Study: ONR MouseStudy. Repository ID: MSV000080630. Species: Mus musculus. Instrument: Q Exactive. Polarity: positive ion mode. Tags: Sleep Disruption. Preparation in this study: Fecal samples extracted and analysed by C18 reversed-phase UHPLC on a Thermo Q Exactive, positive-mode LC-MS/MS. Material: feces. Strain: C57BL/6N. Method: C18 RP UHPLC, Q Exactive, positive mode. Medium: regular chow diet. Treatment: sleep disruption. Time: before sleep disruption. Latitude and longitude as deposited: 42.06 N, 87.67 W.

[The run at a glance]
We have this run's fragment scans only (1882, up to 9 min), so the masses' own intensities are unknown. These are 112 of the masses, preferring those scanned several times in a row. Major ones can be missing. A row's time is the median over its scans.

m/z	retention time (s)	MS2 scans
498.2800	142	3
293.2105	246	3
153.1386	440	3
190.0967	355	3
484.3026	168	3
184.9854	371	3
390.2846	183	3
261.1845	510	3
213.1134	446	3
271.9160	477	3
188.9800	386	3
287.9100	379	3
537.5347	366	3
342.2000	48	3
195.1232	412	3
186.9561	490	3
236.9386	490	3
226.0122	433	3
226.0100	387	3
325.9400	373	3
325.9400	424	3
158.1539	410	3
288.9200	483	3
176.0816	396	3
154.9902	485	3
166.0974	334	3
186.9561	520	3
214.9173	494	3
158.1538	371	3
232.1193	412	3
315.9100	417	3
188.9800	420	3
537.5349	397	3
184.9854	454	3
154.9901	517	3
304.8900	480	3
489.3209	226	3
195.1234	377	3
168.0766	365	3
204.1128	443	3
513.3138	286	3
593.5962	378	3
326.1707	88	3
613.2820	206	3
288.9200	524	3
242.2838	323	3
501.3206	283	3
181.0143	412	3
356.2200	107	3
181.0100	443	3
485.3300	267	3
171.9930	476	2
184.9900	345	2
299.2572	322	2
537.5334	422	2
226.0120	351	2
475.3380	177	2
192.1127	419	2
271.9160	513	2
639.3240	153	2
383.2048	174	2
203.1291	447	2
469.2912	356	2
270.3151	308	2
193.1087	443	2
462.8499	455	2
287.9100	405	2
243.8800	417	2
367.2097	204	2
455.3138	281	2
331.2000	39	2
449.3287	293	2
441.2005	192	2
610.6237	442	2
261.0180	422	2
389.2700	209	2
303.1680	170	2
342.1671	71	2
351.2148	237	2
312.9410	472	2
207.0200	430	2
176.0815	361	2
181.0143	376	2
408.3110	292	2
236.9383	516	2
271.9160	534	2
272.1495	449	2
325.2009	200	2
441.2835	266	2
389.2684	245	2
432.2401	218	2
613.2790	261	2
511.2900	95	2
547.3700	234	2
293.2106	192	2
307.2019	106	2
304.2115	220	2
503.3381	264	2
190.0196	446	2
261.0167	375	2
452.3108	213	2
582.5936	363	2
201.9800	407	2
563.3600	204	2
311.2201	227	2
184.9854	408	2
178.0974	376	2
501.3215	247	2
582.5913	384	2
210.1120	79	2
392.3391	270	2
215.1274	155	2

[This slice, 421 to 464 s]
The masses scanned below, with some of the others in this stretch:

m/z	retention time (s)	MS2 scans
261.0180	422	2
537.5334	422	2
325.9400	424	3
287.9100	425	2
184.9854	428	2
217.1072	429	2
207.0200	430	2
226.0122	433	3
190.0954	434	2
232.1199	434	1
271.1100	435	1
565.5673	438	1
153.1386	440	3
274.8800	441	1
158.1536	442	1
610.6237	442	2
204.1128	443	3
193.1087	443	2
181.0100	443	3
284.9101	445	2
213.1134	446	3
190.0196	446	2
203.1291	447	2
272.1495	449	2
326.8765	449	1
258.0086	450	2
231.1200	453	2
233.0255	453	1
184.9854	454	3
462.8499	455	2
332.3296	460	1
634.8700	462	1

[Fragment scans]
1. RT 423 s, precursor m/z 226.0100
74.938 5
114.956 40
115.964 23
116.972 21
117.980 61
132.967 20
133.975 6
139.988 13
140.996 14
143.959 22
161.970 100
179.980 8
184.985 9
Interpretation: Reads as inorganic or metal-containing ion.

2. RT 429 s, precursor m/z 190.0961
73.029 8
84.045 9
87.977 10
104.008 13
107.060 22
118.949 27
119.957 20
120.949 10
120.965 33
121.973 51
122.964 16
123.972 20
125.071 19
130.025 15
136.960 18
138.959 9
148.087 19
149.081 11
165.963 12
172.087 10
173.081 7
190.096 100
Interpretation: Mass differences fit C2H2O to 148.087. By mass alone: 84.045 C4H6NO+.

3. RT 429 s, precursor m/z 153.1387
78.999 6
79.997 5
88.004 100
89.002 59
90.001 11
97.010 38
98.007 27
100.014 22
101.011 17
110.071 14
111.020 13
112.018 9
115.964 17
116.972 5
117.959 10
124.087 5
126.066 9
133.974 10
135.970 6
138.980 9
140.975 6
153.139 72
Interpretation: Ion formula probably C9H17N2+. This spectrum alone may not be enough to confirm it. Some main peaks are unassigned, so the spectrum may be mixed.

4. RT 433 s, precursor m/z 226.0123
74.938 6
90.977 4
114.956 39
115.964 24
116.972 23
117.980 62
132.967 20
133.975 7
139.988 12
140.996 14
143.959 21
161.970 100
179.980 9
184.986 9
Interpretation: Reads as inorganic or metal-containing ion.

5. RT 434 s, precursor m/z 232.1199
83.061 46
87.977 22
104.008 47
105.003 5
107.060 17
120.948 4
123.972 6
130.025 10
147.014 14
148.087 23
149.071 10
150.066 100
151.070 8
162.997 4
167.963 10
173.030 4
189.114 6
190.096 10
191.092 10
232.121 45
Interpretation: Ion C11H14N5O+, likely [M+H]+ of C11H13N5O; structure open. A better scan would help confirm this.
Peak formulas, by exact mass: 83.061: C4H7N2+; 107.060: C6H7N2+; 148.087: C8H10N3+ loss of C3H4N2O; 149.071: C8H9N2O+ loss of C3H5N3; 150.066: C7H8N3O+ loss of C4H6N2; 189.114: C10H13N4+ loss of HNCO; 190.096: C10H12N3O+ loss of CH2N2; 191.092: C9H11N4O+ loss of C2H3N; 232.121: C11H14N5O+ precursor

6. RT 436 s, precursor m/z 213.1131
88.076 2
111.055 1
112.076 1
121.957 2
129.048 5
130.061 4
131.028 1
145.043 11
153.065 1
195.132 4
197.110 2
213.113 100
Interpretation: By mass alone: 88.076 C4H10NO+.

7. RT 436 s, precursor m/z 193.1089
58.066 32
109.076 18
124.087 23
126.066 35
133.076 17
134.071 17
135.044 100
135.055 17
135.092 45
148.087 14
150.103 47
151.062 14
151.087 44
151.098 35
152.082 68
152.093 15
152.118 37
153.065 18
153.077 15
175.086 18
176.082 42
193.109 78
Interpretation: Ion formula probably C9H13N4O+. This ion alone may not settle the call.
Peak formulas, by exact mass: 58.066: C3H8N+; 109.076: C6H9N2+ loss of C3H4N2O; 124.087: C6H10N3+ loss of C3H3NO; 126.066: C5H8N3O+ loss of C4H5N; 133.076: C8H9N2+ loss of CH4N2O; 134.071: C7H8N3+ loss of C2H5NO; 135.055: C7H7N2O+ loss of C2H6N2; 135.092: C8H11N2+ loss of CH2N2O; 148.087: C8H10N3+ loss of CH3NO; 150.103: C8H12N3+ loss of HNCO; 151.062: C6H7N4O+ loss of C3H6; 151.087: C8H11N2O+ loss of CH2N2; 151.098: C7H11N4+ loss of C2H2O; 152.082: C7H10N3O+ loss of C2H3N; 153.077: C6H9N4O+ loss of C3H4; 176.082: C9H10N3O+ loss of NH3; 193.109: C9H13N4O+ precursor

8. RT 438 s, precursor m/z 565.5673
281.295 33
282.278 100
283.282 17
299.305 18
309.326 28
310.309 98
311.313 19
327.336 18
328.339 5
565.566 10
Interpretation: Likely N-[2-(hexadecanoylamino)ethyl]octadecanamide, CCCCCCCCCCCCCCCCCC(=O)NCCNC(=O)CCCCCCCCCCCCCCC or a close isomer (C36H72N2O2, [M+H]+).
Peak formulas, by exact mass: 281.295: C18H37N2+; 282.278: C18H36NO+; 299.305: C18H39N2O+; 309.326: C20H41N2+; 310.309: C20H40NO+; 327.336: C20H43N2O+; 565.566: C36H73N2O2+ precursor

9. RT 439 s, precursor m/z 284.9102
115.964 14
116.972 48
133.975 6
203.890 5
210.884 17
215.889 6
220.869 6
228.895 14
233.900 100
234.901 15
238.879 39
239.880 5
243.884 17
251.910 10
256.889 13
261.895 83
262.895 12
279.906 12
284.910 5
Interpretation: Reads as inorganic or metal-containing ion.

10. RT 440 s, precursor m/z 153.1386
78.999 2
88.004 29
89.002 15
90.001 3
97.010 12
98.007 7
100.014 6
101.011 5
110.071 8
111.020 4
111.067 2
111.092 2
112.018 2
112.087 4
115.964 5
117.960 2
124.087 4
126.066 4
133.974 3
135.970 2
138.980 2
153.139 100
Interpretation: Ion formula probably C9H17N2+. This spectrum alone may not be enough to confirm it.

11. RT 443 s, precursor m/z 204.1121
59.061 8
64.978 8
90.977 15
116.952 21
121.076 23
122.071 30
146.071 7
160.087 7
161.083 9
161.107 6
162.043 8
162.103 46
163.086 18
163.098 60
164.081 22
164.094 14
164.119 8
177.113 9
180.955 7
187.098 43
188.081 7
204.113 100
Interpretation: Ion formula probably C11H14N3O+. A better scan would help confirm this.
Peak formulas, by exact mass: 59.061: C2H7N2+; 121.076: C7H9N2+ loss of C4H5NO; 122.071: C6H8N3+ loss of C5H6O; 146.071: C8H8N3+ loss of C3H6O; 160.087: C9H10N3+ loss of C2H4O; 161.107: C10H13N2+ loss of HNCO; 162.103: C9H12N3+ loss of C2H2O; 163.086: C9H11N2O+ loss of C2H3N; 164.081: C8H10N3O+ loss of C3H4; 188.081: C10H10N3O+ loss of CH4; 204.113: C11H14N3O+ precursor

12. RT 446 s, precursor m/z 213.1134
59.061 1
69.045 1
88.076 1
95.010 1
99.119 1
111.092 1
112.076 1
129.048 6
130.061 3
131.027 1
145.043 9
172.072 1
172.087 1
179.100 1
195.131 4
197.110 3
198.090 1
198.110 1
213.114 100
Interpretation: By mass alone: 111.092 C6H11N2+, 59.061 C2H7N2+.

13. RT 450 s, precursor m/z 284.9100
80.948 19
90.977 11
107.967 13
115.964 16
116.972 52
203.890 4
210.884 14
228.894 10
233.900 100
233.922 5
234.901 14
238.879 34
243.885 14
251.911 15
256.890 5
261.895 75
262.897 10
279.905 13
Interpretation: Reads as inorganic or metal-containing ion.

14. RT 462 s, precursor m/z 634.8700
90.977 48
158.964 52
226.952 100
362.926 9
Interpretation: Reads as inorganic or metal-containing ion.

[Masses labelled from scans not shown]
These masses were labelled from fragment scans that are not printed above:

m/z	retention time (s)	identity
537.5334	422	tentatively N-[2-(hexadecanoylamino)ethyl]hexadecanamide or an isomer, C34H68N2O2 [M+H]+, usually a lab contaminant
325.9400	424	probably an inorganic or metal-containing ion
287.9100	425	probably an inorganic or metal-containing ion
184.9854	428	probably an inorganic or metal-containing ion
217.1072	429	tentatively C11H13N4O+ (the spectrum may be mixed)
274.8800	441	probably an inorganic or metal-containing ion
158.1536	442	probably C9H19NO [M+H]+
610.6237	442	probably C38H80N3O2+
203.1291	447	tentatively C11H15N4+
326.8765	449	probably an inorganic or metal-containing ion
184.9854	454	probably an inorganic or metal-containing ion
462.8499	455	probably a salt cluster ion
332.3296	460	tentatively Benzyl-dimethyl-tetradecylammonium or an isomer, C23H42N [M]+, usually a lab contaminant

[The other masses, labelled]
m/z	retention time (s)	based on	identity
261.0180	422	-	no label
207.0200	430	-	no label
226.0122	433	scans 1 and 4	probably an inorganic or metal-containing ion
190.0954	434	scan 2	no label
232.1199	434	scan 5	probably C11H13N5O [M+H]+
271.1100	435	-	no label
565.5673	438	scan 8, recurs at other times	likely N-[2-(hexadecanoylamino)ethyl]octadecanamide or an isomer, C36H72N2O2 [M+H]+, usually a lab contaminant (perhaps background, or a peak's tail)
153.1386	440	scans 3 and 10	tentatively C9H17N2+ (the spectrum may be mixed)
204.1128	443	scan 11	tentatively C11H14N3O+
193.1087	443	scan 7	tentatively C9H13N4O+
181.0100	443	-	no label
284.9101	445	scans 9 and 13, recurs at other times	probably an inorganic or metal-containing ion (perhaps background, or a peak's tail)
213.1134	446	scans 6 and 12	no label
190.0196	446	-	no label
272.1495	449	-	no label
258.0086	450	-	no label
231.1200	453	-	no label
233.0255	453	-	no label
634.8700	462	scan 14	probably an inorganic or metal-containing ion